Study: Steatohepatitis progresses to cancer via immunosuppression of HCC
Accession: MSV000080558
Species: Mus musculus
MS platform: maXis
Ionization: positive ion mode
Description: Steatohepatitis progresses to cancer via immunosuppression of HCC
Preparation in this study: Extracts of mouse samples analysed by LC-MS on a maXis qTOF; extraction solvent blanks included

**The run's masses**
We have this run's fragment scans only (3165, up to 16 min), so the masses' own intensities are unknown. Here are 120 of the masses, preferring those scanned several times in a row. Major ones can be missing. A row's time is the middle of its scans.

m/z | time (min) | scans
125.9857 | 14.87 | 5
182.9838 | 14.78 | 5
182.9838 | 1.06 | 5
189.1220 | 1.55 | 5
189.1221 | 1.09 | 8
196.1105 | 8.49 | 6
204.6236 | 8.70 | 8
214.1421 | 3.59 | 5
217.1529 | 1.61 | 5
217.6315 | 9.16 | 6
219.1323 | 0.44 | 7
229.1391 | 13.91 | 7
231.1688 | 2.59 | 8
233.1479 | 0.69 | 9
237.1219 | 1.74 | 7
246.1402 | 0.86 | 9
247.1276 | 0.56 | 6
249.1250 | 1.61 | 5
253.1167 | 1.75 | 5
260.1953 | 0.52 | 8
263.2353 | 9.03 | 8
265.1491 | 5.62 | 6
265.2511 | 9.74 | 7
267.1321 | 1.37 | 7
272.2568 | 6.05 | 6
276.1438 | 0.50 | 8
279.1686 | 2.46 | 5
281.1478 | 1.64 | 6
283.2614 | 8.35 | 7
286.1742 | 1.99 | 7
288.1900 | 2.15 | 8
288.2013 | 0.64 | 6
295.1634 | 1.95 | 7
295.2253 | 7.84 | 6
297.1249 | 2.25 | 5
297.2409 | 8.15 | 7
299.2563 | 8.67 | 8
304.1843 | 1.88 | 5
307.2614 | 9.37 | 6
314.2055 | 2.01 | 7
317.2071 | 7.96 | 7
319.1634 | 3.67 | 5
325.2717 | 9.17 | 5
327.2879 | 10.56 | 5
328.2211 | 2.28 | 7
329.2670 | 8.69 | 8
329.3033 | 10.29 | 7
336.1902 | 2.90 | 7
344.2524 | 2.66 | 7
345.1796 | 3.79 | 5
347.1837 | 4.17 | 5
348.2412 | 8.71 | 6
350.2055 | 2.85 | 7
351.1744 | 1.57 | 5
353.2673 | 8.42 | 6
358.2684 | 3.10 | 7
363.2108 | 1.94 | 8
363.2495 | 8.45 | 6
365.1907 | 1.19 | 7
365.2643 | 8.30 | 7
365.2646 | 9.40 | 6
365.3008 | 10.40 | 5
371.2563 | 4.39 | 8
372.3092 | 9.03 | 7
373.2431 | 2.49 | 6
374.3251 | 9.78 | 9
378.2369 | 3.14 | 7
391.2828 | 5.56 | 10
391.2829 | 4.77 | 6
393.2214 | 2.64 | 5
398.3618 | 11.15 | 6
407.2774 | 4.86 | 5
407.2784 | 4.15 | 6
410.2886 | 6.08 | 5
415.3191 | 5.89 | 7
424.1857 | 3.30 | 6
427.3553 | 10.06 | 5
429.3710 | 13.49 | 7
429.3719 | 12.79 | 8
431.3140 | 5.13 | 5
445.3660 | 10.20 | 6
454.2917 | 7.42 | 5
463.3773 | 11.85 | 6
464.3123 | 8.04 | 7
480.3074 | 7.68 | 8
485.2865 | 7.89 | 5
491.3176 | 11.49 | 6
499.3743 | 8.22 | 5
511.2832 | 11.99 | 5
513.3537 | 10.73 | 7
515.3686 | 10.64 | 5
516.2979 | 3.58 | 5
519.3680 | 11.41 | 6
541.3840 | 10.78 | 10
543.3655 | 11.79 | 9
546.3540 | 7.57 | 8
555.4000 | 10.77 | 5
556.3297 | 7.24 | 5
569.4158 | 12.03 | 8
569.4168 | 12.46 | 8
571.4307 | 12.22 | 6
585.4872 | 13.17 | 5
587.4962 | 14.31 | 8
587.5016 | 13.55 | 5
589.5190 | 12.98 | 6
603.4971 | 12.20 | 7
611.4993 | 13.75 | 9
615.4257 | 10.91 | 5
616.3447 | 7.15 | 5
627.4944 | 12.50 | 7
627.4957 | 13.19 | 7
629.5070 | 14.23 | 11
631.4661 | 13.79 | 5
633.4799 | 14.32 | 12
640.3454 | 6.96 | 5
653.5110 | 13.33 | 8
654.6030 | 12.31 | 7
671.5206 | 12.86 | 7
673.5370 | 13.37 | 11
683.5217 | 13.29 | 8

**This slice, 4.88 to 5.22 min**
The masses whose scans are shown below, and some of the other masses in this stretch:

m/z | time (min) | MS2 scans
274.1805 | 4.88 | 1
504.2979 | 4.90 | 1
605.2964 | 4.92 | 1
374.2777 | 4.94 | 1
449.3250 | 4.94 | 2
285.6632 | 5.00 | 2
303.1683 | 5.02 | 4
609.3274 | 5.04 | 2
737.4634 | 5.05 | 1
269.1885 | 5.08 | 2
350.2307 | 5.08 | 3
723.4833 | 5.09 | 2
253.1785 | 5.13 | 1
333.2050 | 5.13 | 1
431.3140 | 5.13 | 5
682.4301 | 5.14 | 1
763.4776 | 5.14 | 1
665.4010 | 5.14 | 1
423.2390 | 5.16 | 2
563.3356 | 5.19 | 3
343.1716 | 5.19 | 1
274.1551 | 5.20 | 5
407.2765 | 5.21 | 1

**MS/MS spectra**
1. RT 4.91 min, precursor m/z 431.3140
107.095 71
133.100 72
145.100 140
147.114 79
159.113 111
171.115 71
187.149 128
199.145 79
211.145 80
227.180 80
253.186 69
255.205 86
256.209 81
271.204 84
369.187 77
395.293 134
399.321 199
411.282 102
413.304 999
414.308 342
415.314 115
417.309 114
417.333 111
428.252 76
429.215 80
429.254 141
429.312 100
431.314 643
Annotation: Composition C27H43O4+; not identified further.

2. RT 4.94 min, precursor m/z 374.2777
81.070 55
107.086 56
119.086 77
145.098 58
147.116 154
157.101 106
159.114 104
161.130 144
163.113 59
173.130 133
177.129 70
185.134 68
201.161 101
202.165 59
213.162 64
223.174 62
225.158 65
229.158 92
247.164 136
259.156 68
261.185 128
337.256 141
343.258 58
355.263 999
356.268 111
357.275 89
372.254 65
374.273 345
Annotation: Candidate ion formulas, none certain: C22H36N3O2+, score 0.57; C20H41NO3P+, score 0.09. Top candidate: [M+H]+ of C22H35N3O2. Assuming C22H36N3O2+: fragment formulas: 261.185 C17H25O2+, 229.158 C16H21O+, 225.158 C12H21N2O2+, 213.162 C16H21+, 157.101 C12H13+, 147.116 C11H15+, 119.086 C9H11+, 107.086 C8H11+, 81.070 C6H9+.

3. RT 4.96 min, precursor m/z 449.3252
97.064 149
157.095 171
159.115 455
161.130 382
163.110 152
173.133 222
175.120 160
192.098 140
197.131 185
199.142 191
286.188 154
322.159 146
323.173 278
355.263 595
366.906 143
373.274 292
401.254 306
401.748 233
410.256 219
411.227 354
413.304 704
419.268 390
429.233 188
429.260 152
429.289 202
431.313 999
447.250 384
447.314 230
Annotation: Composition C27H45O5+; not identified further. Some main peaks are unassigned, so the spectrum may be mixed.

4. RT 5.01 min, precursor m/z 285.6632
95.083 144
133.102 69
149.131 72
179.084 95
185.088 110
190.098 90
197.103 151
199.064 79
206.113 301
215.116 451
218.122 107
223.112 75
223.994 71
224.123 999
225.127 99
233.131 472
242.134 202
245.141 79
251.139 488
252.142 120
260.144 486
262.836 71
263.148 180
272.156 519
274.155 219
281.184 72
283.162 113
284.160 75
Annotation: Unassigned.

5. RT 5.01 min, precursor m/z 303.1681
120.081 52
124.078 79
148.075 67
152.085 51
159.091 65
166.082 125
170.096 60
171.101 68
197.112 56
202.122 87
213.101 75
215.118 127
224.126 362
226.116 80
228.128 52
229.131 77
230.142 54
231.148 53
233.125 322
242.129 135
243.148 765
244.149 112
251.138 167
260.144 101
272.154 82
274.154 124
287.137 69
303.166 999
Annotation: Tentative composition C17H23N2O3+. May be an in-source fragment.
Peak assignments:
  303.166 precursor
  287.137 C16H19N2O3+
  251.138 C13H19N2O3+
  243.148 C15H19N2O+
  242.129 C16H18O2+•
  231.148 C14H19N2O+
  229.131 C14H17N2O+
  224.126 C12H18NO3+
  215.118 C13H15N2O+
  213.101 C13H13N2O+
  202.122 C13H16NO+
  171.101 C9H15O3+
  170.096 C12H12N+
  159.091 C10H11N2+
  148.075 C9H10NO+
  120.081 C8H10N+

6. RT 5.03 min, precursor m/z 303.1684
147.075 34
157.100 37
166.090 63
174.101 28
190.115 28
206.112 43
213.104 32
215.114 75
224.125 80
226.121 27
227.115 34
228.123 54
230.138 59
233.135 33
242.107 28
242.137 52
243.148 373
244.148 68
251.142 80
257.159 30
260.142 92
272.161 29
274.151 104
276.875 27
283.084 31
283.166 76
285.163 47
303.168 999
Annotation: Tentative composition C17H23N2O3+. May be an in-source fragment.

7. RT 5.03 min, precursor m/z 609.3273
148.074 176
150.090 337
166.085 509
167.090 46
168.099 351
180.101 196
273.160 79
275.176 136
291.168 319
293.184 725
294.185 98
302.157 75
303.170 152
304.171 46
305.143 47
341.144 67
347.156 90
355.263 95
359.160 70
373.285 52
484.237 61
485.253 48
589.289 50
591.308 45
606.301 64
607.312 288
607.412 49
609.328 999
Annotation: Likely formula C33H44N4O7 ([M+H]+, ion C33H45N4O7+). Class: Tetrapyrroles and derivatives.
Peak assignments:
  609.328 precursor
  485.253 C28H37O7+
  355.263 C24H35O2+
  341.144 C14H21N4O6+
  305.143 C11H21N4O6+
  303.170 C17H23N2O3+
  293.184 C16H25N2O3+
  291.168 C16H23N2O3+
  275.176 C16H23N2O2+
  273.160 C16H21N2O2+
  180.101 C10H14NO2+
  168.099 C7H12N4O+•
  166.085 C9H12NO2+
  150.090 C9H12NO+
  148.074 C9H10NO+

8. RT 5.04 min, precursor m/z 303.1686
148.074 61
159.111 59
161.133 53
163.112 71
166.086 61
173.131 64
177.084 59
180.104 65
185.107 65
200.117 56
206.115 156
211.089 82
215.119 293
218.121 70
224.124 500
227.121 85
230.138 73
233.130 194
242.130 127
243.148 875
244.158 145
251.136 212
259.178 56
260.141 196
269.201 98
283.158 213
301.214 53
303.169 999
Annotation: Tentative composition C17H23N2O3+. May be an in-source fragment.
Peak assignments:
  303.169 precursor
  260.141 C16H20O3+•
  259.178 C16H23N2O+
  251.136 C13H19N2O3+
  244.158 C15H20N2O+•
  243.148 C15H19N2O+
  242.130 C16H18O2+•
  215.119 C13H15N2O+
  185.107 C12H13N2+
  173.131 C13H17+
  166.086 C9H12NO2+
  148.074 C9H10NO+

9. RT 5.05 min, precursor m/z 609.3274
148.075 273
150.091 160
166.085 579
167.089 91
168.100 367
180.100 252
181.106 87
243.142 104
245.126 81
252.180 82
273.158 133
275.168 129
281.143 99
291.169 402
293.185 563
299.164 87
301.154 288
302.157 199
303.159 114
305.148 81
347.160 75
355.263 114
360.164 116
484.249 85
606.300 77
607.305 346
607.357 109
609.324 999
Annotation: Likely formula C33H44N4O7 ([M+H]+, ion C33H45N4O7+). Class: Tetrapyrroles and derivatives. This scan alone may not settle the call.
Peak assignments:
  609.324 precursor
  484.249 C31H34NO4+
  360.164 C14H24N4O7+•
  355.263 C24H35O2+
  305.148 C16H21N2O4+
  301.154 C17H21N2O3+
  299.164 C19H23O3+
  293.185 C16H25N2O3+
  291.169 C16H23N2O3+
  281.143 C9H21N4O6+
  273.158 C16H21N2O2+
  252.180 C11H26NO5+
  245.126 C14H17N2O2+
  243.142 C10H19N4O3+
  168.100 C9H14NO2+
  166.085 C9H12NO2+
  150.091 C9H12NO+
  148.075 C9H10NO+

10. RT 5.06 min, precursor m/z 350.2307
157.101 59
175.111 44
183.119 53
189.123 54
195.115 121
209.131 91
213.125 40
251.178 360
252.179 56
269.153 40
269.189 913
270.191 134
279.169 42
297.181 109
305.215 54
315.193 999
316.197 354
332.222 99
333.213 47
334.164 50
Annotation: Tentatively CC(C)(O)c1ccc2c(c1)C(O)CC1C(C)(C(=O)O)CCCC21C or a related isomer (C20H28O4, [M+NH4]+).
Candidates for C20H28O4 [M+NH4]+, with the chance of each:
  CC(C)(O)c1ccc2c(c1)C(O)CC1C(C)(C(=O)O)CCCC21C, p=27%
  CC(CO)c1ccc2c(c1)C(O)CC1C(C)(C(=O)O)CCCC21C, p=12%
  1beta,7beta-Dihydroxydehydroabietic acid, CC(C)c1ccc2c(c1)C(O)CC1C(C)(C(=O)O)CCC(O)C21C, p=5%
  CC(C)(O)c1ccc2c(c1)CCC1C(C)(C(=O)O)CCC(O)C21C, p=3%
  CC(O)(CO)c1ccc2c(c1)CCC1C(C)(C(=O)O)CCCC21C, p=3%
  something else, p=50%
Peak assignments:
  332.222 C20H30NO3+
  315.193 C20H27O3+
  297.181 C20H25O2+
  269.189 C19H25O+
  269.153 C18H21O2+
  251.178 C19H23+
  175.111 C12H15O+
  157.101 C12H13+

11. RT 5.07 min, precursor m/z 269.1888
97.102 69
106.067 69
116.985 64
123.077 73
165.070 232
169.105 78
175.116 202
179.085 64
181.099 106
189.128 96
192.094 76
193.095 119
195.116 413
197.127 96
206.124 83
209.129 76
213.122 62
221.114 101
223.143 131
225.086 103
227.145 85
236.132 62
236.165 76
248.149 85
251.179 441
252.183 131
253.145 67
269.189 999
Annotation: Tentative composition C19H25O+.

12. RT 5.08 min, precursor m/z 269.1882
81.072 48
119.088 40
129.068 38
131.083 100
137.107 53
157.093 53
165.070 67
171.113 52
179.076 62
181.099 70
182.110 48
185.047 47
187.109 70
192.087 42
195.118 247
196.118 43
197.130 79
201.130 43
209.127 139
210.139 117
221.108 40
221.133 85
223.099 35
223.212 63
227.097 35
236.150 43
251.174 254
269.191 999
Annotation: Tentative composition C19H25O+.

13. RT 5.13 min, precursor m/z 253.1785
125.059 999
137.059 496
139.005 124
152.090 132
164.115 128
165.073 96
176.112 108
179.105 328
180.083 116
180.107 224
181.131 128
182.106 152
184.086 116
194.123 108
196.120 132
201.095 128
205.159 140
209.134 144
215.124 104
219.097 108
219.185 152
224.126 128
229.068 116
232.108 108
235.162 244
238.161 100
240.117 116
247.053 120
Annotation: Likely formula C15H24O3 ([M+H]+, ion C15H25O3+). Some main peaks are unassigned, so the spectrum may be mixed.

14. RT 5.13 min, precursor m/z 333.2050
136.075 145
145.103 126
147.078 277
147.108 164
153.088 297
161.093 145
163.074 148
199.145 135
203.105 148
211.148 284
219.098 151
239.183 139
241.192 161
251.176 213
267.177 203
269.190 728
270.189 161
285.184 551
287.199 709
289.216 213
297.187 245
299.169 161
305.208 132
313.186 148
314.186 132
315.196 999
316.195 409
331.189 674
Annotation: Elutes with scan 10, and the two masses fit one molecule, C20H28O4, as [M+NH4]+ there and [M+H]+ here. Going by this scan only: Neutral losses: H2O to 315.196, CO2 to 289.216, CH2O2 to 287.199, CH2O2 + H2O to 269.190. Candidate ion formulas, none certain: C20H29O4+, score 0.93. Top candidate: [M+H]+ of C20H28O4. Assuming C20H29O4+: assigned product ions: 315.196 C20H27O3+, 305.208 C19H29O3+, 289.216 C19H29O2+, 287.199 C19H27O2+, 285.184 C19H25O2+, 269.190 C19H25O+, 211.148 C16H19+, 203.105 C13H15O2+, 163.074 C10H11O2+.

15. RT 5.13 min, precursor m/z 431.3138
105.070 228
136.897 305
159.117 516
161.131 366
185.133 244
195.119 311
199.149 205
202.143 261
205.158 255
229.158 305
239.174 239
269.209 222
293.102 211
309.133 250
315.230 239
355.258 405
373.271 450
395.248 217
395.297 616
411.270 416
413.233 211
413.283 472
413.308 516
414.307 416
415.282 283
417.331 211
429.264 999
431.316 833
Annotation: Composition C27H43O4+; not identified further.

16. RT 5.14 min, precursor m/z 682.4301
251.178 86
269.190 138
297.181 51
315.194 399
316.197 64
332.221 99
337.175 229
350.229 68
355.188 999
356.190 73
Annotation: Comes out with scan 10, and together they fit one molecule, C20H28O4, as [M+NH4]+ there and [2M+NH4]+ here. The ion is then C40H60NO8+.
Peak assignments:
  355.188 C22H27O4+
  332.221 C20H30NO3+
  315.194 C20H27O3+
  297.181 C20H25O2+
  269.190 C19H25O+
  251.178 C19H23+

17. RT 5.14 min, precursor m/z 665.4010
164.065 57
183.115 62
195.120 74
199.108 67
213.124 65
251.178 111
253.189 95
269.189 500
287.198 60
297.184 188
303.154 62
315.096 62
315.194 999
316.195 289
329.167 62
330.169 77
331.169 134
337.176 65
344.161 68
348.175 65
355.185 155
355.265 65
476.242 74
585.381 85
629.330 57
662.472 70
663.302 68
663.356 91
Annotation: Appears at about the same time as scan 10, and the two masses fit one molecule, C20H28O4, as [M+NH4]+ there and [2M+H]+ here. That would make the ion C40H57O8+.
Peak assignments:
  337.176 C22H25O3+
  331.169 C23H23O2+
  315.194 C20H27O3+
  297.184 C20H25O2+
  287.198 C19H27O2+
  269.189 C19H25O+
  251.178 C19H23+
  183.115 C14H15+

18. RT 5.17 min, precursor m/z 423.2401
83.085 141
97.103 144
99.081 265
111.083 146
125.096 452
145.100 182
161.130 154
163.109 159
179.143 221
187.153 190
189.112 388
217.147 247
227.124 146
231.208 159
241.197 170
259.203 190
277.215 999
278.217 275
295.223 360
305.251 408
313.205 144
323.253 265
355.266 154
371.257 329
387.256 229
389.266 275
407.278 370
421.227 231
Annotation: By mass alone: 99.081 C6H11O+, 83.085 C6H11+.

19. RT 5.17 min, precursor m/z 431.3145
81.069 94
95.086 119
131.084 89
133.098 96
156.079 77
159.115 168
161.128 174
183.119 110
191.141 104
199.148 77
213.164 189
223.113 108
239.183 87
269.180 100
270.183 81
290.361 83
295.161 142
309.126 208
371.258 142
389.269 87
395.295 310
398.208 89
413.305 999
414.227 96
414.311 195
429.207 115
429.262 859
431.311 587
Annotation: Composition C27H43O4+; not identified further.

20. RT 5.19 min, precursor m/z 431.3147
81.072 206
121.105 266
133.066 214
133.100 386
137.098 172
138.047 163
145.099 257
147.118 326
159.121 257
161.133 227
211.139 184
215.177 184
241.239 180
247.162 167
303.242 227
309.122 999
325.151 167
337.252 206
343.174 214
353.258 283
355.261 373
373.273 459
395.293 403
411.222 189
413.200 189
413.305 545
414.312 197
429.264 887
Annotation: Tentative composition C27H43O4+.

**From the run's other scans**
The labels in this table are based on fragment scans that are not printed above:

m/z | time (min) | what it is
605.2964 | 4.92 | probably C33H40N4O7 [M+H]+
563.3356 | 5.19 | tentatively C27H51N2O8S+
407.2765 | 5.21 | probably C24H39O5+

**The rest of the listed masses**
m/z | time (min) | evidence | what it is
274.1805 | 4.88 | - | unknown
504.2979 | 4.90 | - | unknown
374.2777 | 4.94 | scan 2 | unknown
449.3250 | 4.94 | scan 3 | probably C27H45O5+ (the spectrum may be mixed)
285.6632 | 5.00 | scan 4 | unknown
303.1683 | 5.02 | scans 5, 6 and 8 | tentatively C17H23N2O3+
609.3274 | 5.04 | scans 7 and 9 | probably C33H44N4O7 [M+H]+
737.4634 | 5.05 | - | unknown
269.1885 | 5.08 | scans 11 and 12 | tentatively C19H25O+
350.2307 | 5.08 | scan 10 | tentatively CC(C)(O)c1ccc2c(c1)C(O)CC1C(C)(C(=O)O)CCCC21C or an isomer, C20H28O4 [M+NH4]+
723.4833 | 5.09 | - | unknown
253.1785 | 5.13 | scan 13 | probably C15H24O3 [M+H]+ (the spectrum may be mixed)
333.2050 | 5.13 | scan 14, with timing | probably [M+H]+ of the molecule that gives 350.2307 (C20H28O4)
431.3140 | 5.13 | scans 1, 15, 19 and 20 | probably C27H43O4+
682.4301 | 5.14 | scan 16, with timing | probably [2M+NH4]+ of the molecule that gives 350.2307 (C20H28O4)
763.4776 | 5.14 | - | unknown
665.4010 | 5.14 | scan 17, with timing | probably [2M+H]+ of the molecule that gives 350.2307 (C20H28O4)
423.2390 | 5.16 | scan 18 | unknown
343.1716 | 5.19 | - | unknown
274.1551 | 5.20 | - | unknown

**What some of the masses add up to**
- At 5.08 min, 4 masses probably come from one molecule, tentatively CC(C)(O)c1ccc2c(c1)C(O)CC1C(C)(C(=O)O)CCCC21C or an isomer (C20H28O4): 350.2307 [M+NH4]+, 333.2050 [M+H]+, 665.4010 [2M+H]+ and 682.4301 [2M+NH4]+.